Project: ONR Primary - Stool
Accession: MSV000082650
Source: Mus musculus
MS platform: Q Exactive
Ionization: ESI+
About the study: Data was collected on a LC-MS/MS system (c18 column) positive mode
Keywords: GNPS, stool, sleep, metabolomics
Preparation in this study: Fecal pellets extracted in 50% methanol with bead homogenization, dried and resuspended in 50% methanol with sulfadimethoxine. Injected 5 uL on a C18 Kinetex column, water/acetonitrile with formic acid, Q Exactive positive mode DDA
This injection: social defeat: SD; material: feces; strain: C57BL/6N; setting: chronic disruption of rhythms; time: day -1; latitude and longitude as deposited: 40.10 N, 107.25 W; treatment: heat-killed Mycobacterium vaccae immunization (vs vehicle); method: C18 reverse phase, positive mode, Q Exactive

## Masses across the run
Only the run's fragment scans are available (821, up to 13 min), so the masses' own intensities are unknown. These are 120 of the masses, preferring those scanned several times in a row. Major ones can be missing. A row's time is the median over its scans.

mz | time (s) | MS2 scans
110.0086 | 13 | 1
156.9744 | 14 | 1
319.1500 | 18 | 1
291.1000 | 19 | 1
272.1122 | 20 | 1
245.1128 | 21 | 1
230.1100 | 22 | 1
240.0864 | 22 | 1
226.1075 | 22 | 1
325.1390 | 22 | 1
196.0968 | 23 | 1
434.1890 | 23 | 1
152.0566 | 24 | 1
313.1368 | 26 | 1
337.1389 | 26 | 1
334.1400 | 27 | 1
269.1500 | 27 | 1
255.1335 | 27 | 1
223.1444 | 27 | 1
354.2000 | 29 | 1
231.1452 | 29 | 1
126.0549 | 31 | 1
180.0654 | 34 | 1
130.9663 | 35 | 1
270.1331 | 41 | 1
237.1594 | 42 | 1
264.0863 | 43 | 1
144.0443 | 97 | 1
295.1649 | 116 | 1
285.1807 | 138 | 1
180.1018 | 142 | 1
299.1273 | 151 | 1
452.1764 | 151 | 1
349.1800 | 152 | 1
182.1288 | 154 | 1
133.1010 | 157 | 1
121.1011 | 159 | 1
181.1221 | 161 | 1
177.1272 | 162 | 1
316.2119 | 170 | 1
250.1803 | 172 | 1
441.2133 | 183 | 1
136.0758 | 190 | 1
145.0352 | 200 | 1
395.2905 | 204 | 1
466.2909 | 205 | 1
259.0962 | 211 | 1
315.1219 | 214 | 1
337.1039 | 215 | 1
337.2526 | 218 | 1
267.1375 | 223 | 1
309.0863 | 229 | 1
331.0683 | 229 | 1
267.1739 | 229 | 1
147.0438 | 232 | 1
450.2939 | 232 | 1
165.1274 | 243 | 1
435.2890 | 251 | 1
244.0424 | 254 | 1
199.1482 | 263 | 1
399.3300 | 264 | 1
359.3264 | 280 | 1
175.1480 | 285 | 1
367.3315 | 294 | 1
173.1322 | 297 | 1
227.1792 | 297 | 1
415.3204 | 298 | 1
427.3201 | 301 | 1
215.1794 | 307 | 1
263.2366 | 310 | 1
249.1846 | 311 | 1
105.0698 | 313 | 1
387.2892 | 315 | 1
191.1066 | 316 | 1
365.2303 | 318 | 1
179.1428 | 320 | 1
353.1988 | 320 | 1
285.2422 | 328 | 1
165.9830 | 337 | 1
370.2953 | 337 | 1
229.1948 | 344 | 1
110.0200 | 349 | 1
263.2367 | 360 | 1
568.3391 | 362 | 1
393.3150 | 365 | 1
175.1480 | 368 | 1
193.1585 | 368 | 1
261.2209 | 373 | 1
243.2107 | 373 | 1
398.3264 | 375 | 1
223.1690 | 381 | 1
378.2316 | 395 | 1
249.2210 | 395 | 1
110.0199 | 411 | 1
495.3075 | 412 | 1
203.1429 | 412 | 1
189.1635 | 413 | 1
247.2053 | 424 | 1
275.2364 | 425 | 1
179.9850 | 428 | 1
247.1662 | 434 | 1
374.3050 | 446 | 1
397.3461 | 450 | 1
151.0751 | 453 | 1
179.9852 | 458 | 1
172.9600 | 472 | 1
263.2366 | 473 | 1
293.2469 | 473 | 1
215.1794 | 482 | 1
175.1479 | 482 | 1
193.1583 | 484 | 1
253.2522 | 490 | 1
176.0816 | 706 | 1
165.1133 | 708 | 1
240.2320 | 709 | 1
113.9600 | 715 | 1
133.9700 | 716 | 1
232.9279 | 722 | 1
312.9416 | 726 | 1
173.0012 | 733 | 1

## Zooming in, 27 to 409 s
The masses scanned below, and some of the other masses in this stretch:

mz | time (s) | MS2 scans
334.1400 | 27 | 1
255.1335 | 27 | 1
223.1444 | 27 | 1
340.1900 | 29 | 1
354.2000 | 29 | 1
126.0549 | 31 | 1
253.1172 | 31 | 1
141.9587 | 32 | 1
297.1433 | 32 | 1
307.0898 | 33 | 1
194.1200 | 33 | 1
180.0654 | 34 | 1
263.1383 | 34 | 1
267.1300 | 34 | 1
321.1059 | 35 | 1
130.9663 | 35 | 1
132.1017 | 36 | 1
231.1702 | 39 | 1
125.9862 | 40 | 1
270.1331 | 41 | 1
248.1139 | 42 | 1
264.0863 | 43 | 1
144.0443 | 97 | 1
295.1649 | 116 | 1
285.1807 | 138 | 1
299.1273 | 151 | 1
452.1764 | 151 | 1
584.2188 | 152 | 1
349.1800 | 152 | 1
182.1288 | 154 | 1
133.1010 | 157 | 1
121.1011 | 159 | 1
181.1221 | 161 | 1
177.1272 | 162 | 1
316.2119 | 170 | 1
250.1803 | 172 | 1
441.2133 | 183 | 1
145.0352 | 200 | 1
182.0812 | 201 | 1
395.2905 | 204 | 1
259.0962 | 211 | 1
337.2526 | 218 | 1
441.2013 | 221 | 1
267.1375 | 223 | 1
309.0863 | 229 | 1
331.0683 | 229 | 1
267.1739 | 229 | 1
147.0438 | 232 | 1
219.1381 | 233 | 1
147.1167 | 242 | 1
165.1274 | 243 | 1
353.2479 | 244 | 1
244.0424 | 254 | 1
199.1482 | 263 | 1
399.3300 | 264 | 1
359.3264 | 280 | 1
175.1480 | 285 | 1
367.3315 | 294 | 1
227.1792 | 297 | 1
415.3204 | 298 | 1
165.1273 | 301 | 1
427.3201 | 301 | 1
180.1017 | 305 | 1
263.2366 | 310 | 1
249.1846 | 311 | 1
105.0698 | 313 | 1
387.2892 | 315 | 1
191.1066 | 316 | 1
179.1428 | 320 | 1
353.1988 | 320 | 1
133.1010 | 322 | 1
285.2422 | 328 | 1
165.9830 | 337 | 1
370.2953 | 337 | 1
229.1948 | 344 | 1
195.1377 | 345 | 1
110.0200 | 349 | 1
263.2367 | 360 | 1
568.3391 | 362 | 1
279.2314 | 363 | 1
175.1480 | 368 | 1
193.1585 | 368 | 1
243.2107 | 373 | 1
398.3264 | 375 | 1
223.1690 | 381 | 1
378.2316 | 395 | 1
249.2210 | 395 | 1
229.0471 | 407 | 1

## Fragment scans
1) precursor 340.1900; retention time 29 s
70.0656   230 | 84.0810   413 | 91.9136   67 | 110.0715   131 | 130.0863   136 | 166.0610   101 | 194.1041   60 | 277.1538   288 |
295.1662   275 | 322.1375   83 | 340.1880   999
Fragments with one fitting formula: 130.0863 C6H12NO2+, 110.0715 C5H8N3+, 84.0810 C5H10N+, 70.0656 C4H8N+.

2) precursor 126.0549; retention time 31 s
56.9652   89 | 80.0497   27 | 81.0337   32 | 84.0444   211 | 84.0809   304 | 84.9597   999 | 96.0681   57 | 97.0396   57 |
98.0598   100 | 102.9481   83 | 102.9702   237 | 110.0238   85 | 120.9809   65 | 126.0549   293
Composition C6H8NO2+; not identified further. A better scan would help confirm this. Some main peaks are unassigned, so the spectrum may be mixed.

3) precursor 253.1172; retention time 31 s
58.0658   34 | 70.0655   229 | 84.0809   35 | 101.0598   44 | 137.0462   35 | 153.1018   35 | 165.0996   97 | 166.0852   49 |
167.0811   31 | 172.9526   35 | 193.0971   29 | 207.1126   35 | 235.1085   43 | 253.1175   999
Tentative composition C12H17N2O4+. Confidence 0.69.
Peak assignments:
  253.1175 C12H17N2O4+ (precursor)
  235.1085 C12H15N2O3+ (H2O lost)
  207.1126 C11H15N2O2+ (CH2O2 lost)
  193.0971 C10H13N2O2+ (C2H4O2 lost)
  167.0811 C8H11N2O2+ (C4H6O2 lost)
  153.1018 C8H13N2O+
  137.0462 C7H7NO2+•
  101.0598 C5H9O2+
  84.0809 C5H10N+
  70.0655 C4H8N+
  58.0658 C3H8N+

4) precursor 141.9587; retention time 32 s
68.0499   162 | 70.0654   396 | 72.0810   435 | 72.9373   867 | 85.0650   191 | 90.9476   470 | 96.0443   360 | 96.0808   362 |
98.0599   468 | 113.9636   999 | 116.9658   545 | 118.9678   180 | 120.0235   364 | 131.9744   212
Reads as iron adduct ion (FeC3H4NO2+). Confidence 0.90.

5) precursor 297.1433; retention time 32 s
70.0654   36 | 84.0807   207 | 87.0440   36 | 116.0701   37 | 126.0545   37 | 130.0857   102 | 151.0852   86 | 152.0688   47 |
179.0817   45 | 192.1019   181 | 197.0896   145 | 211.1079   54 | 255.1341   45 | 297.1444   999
Reads as calcium adduct ion (CaC8H25N4O5+). Confidence 0.52.

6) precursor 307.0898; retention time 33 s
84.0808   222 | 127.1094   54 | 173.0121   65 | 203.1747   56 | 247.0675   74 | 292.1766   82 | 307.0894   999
Tentative composition C12H16N2NaO6+. A better scan would help confirm this.

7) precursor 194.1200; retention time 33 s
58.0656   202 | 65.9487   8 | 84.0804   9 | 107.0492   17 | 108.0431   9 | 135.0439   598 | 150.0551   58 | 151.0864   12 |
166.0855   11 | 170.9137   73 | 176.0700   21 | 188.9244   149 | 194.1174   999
Ion C11H16NO2+, likely [M+H]+ of C11H15NO2; structure open. Confidence 0.89.
Peak assignments:
  194.1174 C11H16NO2+ (precursor)
  150.0551 C8H8NO2+ (C3H8 lost)
  135.0439 C8H7O2+ (C3H9N lost)
  58.0656 C3H8N+
Structure candidates for C11H15NO2 [M+H]+, most likely first:
  Butyl 4-aminobenzoate, CCCCOC(=O)c1ccc(N)cc1: 30%
  pentyl pyridine-4-carboxylate, CCCCCOC(=O)c1ccncc1: 7%
  other: 63%

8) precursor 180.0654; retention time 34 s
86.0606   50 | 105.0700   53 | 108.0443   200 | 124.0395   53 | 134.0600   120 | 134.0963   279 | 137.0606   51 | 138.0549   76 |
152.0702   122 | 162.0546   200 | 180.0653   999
Ion C9H10NO3+, likely [M+H]+ of C9H9NO3; structure open. Confidence 0.78.
Peak assignments:
  180.0653 C9H10NO3+ (precursor)
  162.0546 C9H8NO2+ (H2O lost)
  152.0702 C8H10NO2+ (CO lost)
  138.0549 C7H8NO2+ (C2H2O lost)
  137.0606 C8H9O2+ (HNCO lost)
  134.0600 C8H8NO+ (CH2O2 lost)
  124.0395 C6H6NO2+ (C3H4O lost)
  108.0443 C6H6NO+ (C3H4O2 lost)
  105.0700 C8H9+ (CHNO3 lost)
Structure candidates for C9H9NO3 [M+H]+, most likely first:
  Adrenochrome, CN1CC(O)C2=CC(=O)C(=O)C=C21: 35%
  N-(3,4-dihydroxyphenyl)prop-2-enamide, C=CC(=O)Nc1ccc(O)c(O)c1: 15%
  N-(4-hydroxyphenyl)-2-oxopropanamide, CC(=O)C(=O)Nc1ccc(O)cc1: 9%
  N-(4-methoxyphenyl)-2-oxoacetamide, COc1ccc(NC(=O)C=O)cc1: 3%
  other: 38%

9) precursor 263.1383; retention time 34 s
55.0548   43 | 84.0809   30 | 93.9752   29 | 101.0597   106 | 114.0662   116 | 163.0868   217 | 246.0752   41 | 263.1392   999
Tentative composition C14H19N2O3+. This ion alone may not settle the call. Confidence 0.81.
Peak assignments:
  263.1392 C14H19N2O3+ (precursor)
  163.0868 C9H11N2O+
  101.0597 C5H9O2+
  84.0809 C5H10N+
  55.0548 C4H7+

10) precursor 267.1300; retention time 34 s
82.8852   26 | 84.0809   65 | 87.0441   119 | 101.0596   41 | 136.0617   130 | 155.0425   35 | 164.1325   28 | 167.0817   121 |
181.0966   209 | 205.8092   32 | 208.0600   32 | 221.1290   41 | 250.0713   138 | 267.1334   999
Fragments with one fitting formula: 136.0617 C5H6N5+, 101.0596 C5H9O2+, 87.0441 C4H7O2+, 84.0809 C5H10N+.

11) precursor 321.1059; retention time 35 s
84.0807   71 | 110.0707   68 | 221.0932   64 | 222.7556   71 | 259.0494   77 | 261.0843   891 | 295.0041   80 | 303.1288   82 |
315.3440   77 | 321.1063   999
Tentative composition C13H18N2NaO6+. A better scan would help confirm this. Confidence 0.75.
Peak assignments:
  321.1063 C13H18N2NaO6+ (precursor)
  261.0843 C11H14N2NaO4+ (C2H4O2 lost)
  84.0807 C5H10N+

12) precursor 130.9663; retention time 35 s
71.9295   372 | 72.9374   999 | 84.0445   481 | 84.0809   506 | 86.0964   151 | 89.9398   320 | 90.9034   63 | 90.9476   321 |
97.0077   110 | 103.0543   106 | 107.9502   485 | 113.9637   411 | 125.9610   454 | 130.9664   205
Likely inorganic or metal-containing ion. Confidence 0.80.

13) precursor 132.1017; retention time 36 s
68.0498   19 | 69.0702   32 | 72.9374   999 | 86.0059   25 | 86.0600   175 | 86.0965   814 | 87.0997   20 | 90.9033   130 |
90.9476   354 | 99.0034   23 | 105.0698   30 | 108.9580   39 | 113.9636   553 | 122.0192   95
Ion C6H14NO2+, likely [M+H]+ of C6H13NO2; structure open. Some main peaks are unassigned, so the spectrum may be mixed.

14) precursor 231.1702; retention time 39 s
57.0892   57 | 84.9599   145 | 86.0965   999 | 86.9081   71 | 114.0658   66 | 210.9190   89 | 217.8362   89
Ion C11H23N2O3+, likely [M+H]+ of C11H22N2O3; structure open. A better scan would help confirm this. Confidence 0.83.
Peak assignments:
  86.0965 C5H12N+
Structure candidates for C11H22N2O3 [M+H]+, most likely first:
  Leucylvaline, CC(C)CC(N)C(=O)NC(C(=O)O)C(C)C: 20%
  other: 80%

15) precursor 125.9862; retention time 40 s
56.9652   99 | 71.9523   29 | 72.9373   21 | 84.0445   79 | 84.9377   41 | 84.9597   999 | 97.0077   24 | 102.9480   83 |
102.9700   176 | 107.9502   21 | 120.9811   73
Reads as calcium adduct ion (CaC3H4NO2+). Confidence 0.65.

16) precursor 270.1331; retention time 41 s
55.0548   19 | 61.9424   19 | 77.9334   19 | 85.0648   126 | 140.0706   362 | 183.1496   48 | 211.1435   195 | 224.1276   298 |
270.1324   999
Tentative composition C13H20NO5+. Confidence 0.82.
Peak assignments:
  270.1324 C13H20NO5+ (precursor)
  224.1276 C12H18NO3+ (CH2O2 lost)
  140.0706 C7H10NO2+
  85.0648 C5H9O+
  55.0548 C4H7+

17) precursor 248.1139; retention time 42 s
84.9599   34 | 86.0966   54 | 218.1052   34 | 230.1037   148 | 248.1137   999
Tentative composition C11H14N5O2+. Confidence 0.55.
Peak assignments:
  248.1137 C11H14N5O2+ (precursor)
  230.1037 C11H12N5O+ (H2O lost)
Structure candidates, most likely first:
  CC(CO)C1=CN1c1nc2[nH]cnc2c(=O)n1C as [M+H]+ (in silico): 6%
  Galidesivir, N=c1[nH]cnc2c(C3NC(CO)C(O)C3O)c[nH]c12 as [M+H-H2O]+: 5%
  other: 89%

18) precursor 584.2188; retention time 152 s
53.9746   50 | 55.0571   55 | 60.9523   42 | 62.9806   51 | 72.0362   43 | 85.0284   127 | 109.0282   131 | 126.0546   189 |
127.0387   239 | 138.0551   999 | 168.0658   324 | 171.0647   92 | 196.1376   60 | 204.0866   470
Tentative composition C23H38NO16+. Confidence 0.76.
Peak assignments:
  204.0866 C8H14NO5+
  171.0647 C8H11O4+
  168.0658 C8H10NO3+
  138.0551 C7H8NO2+
  127.0387 C6H7O3+
  126.0546 C6H8NO2+
  109.0282 C6H5O2+
  85.0284 C4H5O2+

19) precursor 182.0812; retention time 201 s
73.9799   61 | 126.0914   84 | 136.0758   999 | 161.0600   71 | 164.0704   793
Ion C9H12NO3+, likely [M+H]+ of C9H11NO3; structure open. Confidence 0.91.
Peak assignments:
  164.0704 C9H10NO2+ (H2O lost)
  136.0758 C8H10NO+ (CH2O2 lost)
  126.0914 C7H12NO+ (C2O2 lost)

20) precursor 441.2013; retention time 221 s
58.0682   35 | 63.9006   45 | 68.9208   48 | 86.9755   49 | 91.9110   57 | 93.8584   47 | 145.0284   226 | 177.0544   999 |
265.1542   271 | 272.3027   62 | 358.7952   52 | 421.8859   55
Tentatively Diferuloyl putrescine, COc1cc(C=CC(=O)NCCCCNC(=O)C=Cc2ccc(O)c(OC)c2)ccc1O (C24H28N2O6, [M+H]+). A better scan would help confirm this. Confidence 0.53.
Peak assignments:
  265.1542 C14H21N2O3+
  177.0544 C10H9O3+
  145.0284 C9H5O2+
Structure candidates for C24H28N2O6 [M+H]+, most likely first:
  Diferuloyl putrescine, COc1cc(C=CC(=O)NCCCCNC(=O)C=Cc2ccc(O)c(OC)c2)ccc1O: 53%
  COc1cc(C=CC(=O)N(CCCCN)C(=O)C=Cc2ccc(O)c(OC)c2)ccc1O: 4%
  other: 43%

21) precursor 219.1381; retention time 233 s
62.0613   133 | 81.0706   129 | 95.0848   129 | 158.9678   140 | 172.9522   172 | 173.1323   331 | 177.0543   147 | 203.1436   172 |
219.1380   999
Tentative composition C14H19O2+.

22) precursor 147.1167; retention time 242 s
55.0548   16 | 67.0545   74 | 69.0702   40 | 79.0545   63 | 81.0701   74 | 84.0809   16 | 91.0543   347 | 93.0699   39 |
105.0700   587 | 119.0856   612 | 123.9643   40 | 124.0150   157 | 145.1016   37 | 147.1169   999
Composition C11H15+; not identified further. Confidence 1.00.
Peak assignments:
  147.1169 C11H15+ (precursor)
  119.0856 C9H11+ (C2H4 lost)
  105.0700 C8H9+ (C3H6 lost)
  93.0699 C7H9+ (C4H6 lost)
  91.0543 C7H7+ (C4H8 lost)
  81.0701 C6H9+ (C5H6 lost)
  79.0545 C6H7+ (C5H8 lost)
  69.0702 C5H9+ (C6H6 lost)
  67.0545 C5H7+ (C6H8 lost)

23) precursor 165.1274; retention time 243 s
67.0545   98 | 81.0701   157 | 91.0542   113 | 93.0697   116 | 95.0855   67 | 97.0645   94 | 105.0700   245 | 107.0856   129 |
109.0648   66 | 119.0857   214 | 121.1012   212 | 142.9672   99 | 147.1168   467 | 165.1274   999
Composition C11H17O+; not identified further. Confidence 1.00. Likely class: Organooxygen compounds.
Peak assignments:
  165.1274 C11H17O+ (precursor)
  147.1168 C11H15+ (H2O lost)
  121.1012 C9H13+ (C2H4O lost)
  119.0857 C9H11+ (C2H6O lost)
  109.0648 C7H9O+ (C4H8 lost)
  107.0856 C8H11+ (C3H6O lost)
  105.0700 C8H9+ (C3H8O lost)
  97.0645 C6H9O+ (C5H8 lost)
  95.0855 C7H11+ (C4H6O lost)
  93.0697 C7H9+ (C4H8O lost)
  91.0542 C7H7+ (C4H10O lost)
  81.0701 C6H9+ (C5H8O lost)
  67.0545 C5H7+ (C6H10O lost)

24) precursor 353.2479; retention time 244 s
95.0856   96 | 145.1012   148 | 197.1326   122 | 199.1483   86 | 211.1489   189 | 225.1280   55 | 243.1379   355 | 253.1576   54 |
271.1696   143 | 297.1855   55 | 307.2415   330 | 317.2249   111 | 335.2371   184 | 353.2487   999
Tentative composition C24H33O2+. Confidence 0.80.
Peak assignments:
  353.2487 C24H33O2+ (precursor)
  335.2371 C24H31O+ (H2O lost)
  307.2415 C23H31+ (CH2O2 lost)
  297.1855 C20H25O2+ (C4H8 lost)
  271.1696 C18H23O2+ (C6H10 lost)
  243.1379 C16H19O2+
  225.1280 C16H17O+
  211.1489 C16H19+
  199.1483 C15H19+
  197.1326 C15H17+
  145.1012 C11H13+
  95.0856 C7H11+

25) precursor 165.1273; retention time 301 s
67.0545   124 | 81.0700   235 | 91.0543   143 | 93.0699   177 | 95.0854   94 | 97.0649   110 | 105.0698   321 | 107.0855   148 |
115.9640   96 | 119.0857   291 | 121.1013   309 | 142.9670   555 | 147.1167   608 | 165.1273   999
Composition C11H17O+; not identified further. Confidence 1.00.
Peak assignments:
  165.1273 C11H17O+ (precursor)
  147.1167 C11H15+ (H2O lost)
  121.1013 C9H13+ (C2H4O lost)
  119.0857 C9H11+ (C2H6O lost)
  107.0855 C8H11+ (C3H6O lost)
  105.0698 C8H9+ (C3H8O lost)
  97.0649 C6H9O+ (C5H8 lost)
  95.0854 C7H11+ (C4H6O lost)
  93.0699 C7H9+ (C4H8O lost)
  91.0543 C7H7+ (C4H10O lost)
  81.0700 C6H9+ (C5H8O lost)
  67.0545 C5H7+ (C6H10O lost)

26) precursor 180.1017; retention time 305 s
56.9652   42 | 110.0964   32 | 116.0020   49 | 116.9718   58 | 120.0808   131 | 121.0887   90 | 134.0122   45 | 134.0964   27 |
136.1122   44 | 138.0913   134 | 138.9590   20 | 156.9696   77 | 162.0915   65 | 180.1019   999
Composition C10H14NO2+; not identified further. Confidence 0.99.
Peak assignments:
  180.1019 C10H14NO2+ (precursor)
  162.0915 C10H12NO+ (H2O lost)
  138.0913 C8H12NO+ (C2H2O lost)
  136.1122 C9H14N+ (CO2 lost)
  134.0964 C9H12N+ (CH2O2 lost)
  121.0887 C8H11N+•
  120.0808 C8H10N+ (C2H4O2 lost)
  110.0964 C7H12N+ (C3H2O2 lost)

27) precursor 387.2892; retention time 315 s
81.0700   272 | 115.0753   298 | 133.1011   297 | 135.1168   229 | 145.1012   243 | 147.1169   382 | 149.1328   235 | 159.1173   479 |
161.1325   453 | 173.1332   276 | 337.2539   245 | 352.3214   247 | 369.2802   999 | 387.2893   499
Likely COC(=O)CCC(C)C1CCC2C3C(O)C(O)C4CC(O)CCC4(C)C3CCC12C or a close isomer (C25H42O5, [M+H-2H2O]+). Confidence 0.83.
Peak assignments:
  387.2893 C25H39O3+ (precursor)
  369.2802 C25H37O2+ (H2O lost)
  337.2539 C24H33O+
  173.1332 C13H17+
  161.1325 C12H17+
  159.1173 C12H15+
  149.1328 C11H17+
  147.1169 C11H15+
  145.1012 C11H13+
  135.1168 C10H15+
  133.1011 C10H13+
  115.0753 C6H11O2+
  81.0700 C6H9+
Structure candidates, most likely first:
  COC(=O)CCC(C)C1CCC2C3C(O)C(O)C4CC(O)CCC4(C)C3CCC12C as [M+H-2H2O]+: 23%
  COC(=O)CCC(C)C1CCC2C3C(O)CC4(O)CC(O)CCC4(C)C3CCC12C as [M+H-2H2O]+: 8%
  COC(=O)CCC(C)C1CCC2C3CC(=O)C4CC(O)CCC4(C)C3CCC12C as [M+H-H2O]+: 4%
  other: 65%

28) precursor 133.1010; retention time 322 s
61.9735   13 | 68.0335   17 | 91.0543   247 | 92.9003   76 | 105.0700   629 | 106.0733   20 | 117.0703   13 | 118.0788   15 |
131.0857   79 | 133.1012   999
Composition C10H13+; not identified further. Confidence 1.00.
Peak assignments:
  133.1012 C10H13+ (precursor)
  105.0700 C8H9+ (C2H4 lost)
  91.0543 C7H7+ (C3H6 lost)

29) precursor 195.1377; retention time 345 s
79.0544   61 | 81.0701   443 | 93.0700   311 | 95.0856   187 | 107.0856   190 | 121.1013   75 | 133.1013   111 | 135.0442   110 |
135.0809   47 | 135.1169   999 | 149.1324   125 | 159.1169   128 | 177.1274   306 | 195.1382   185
Composition C12H19O2+; not identified further. Confidence 1.00. Likely class: Lactones.
Peak assignments:
  195.1382 C12H19O2+ (precursor)
  177.1274 C12H17O+ (H2O lost)
  159.1169 C12H15+ (2 H2O lost)
  149.1324 C11H17+ (CH2O2 lost)
  135.1169 C10H15+ (C2H4O2 lost)
  135.0809 C9H11O+ (C3H8O lost)
  133.1013 C10H13+ (C2H6O2 lost)
  121.1013 C9H13+ (C3H6O2 lost)
  107.0856 C8H11+ (C4H8O2 lost)
  95.0856 C7H11+
  93.0700 C7H9+
  81.0701 C6H9+
  79.0544 C6H7+

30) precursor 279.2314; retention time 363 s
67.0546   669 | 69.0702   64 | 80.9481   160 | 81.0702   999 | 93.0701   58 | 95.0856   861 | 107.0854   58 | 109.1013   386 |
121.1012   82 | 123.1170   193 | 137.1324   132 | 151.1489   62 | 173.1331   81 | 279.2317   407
Composition C18H31O2+; not identified further. Confidence 1.00.
Peak assignments:
  279.2317 C18H31O2+ (precursor)
  151.1489 C11H19+
  137.1324 C10H17+
  123.1170 C9H15+
  121.1012 C9H13+
  109.1013 C8H13+
  107.0854 C8H11+
  95.0856 C7H11+
  93.0701 C7H9+
  81.0702 C6H9+
  69.0702 C5H9+
  67.0546 C5H7+

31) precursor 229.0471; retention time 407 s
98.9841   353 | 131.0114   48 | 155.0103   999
Ion C6H14O7P+, likely [M+H]+ of C6H13O7P; structure open. Confidence 0.79.
Peak assignments:
  155.0103 C3H8O5P+ (C3H6O2 lost)
  131.0114 CH8O5P+ (C5H6O2 lost)
  98.9841 H4O4P+
Structure candidates for C6H13O7P [M+H]+, most likely first:
  O=P1(OC(CO)CO)OCC(O)CO1: 11%
  O=P1(OCC(O)CO)OCC(O)CO1: 7%
  other: 82%

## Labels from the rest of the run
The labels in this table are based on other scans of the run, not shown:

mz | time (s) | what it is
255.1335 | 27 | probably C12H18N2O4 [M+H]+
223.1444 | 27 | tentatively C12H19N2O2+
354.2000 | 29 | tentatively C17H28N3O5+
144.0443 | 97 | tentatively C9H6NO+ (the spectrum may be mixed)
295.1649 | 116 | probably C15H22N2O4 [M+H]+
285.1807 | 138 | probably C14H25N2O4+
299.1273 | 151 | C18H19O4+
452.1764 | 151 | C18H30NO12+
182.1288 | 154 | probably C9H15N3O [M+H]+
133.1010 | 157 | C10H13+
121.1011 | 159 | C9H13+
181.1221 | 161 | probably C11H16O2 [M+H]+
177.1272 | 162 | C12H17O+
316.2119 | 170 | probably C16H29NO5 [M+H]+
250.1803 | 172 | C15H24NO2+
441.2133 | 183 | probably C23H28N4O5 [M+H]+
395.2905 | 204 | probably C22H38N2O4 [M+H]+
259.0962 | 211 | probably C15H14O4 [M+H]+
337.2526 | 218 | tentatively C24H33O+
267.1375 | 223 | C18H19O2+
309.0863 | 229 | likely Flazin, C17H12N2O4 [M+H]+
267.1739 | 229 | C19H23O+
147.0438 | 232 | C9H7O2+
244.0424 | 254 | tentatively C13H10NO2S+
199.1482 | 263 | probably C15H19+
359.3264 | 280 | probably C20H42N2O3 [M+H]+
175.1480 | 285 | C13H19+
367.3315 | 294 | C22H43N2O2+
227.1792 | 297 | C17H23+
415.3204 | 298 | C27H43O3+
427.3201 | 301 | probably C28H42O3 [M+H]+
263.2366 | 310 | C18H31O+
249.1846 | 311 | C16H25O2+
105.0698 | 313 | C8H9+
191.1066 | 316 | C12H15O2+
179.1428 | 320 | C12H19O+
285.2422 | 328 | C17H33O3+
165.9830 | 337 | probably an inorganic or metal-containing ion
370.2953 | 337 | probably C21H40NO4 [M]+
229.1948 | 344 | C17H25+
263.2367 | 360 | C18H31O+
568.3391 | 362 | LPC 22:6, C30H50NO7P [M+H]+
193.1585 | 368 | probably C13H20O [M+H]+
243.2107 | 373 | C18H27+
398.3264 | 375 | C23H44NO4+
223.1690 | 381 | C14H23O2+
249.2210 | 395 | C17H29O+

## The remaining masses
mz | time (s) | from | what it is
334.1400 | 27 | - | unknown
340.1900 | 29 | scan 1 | unknown
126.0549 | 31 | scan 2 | probably C6H8NO2+ (the spectrum may be mixed)
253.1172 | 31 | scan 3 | tentatively C12H17N2O4+
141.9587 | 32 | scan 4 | probably an iron adduct ion
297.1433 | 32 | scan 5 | probably a calcium adduct ion
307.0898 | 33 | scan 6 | tentatively C12H16N2NaO6+
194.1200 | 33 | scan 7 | probably C11H15NO2 [M+H]+
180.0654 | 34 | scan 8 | probably C9H9NO3 [M+H]+
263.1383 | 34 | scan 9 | tentatively C14H19N2O3+
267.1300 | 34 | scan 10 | unknown
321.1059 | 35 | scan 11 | tentatively C13H18N2NaO6+
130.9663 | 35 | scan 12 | probably an inorganic or metal-containing ion
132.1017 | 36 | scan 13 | probably C6H13NO2 [M+H]+ (the spectrum may be mixed)
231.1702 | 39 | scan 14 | probably C11H22N2O3 [M+H]+
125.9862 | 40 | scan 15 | probably a calcium adduct ion
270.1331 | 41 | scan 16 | tentatively C13H20NO5+
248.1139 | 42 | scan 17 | tentatively C11H14N5O2+
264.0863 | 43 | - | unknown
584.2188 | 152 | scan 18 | tentatively C23H38NO16+
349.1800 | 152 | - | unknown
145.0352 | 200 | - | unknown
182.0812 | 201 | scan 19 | probably C9H11NO3 [M+H]+
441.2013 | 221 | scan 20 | tentatively Diferuloyl putrescine, C24H28N2O6 [M+H]+
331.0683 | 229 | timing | probably [M+Na]+ of the molecule that gives 309.0863 (likely Flazin)
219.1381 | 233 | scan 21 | tentatively C14H19O2+
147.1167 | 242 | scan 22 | C11H15+
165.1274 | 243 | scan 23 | C11H17O+
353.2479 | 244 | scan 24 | tentatively C24H33O2+
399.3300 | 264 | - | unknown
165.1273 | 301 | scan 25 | C11H17O+
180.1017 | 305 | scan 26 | C10H14NO2+
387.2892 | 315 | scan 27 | likely COC(=O)CCC(C)C1CCC2C3C(O)C(O)C4CC(O)CCC4(C)C3CCC12C or an isomer, C25H42O5 [M+H-2H2O]+
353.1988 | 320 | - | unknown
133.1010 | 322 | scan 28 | C10H13+
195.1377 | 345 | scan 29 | C12H19O2+
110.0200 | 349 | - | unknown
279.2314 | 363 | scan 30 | C18H31O2+
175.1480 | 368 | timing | probably [M+H-H2O]+ of the molecule that gives 193.1585 (C13H20O)
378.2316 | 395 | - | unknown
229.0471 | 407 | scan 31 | probably C6H13O7P [M+H]+

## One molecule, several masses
- At 229 s, 2 masses probably come from one molecule, likely Flazin (C17H12N2O4): 309.0863 [M+H]+ and 331.0683 [M+Na]+.
- At 368 s, 2 masses probably come from one molecule, C13H20O: 193.1585 [M+H]+ and 175.1480 [M+H-H2O]+.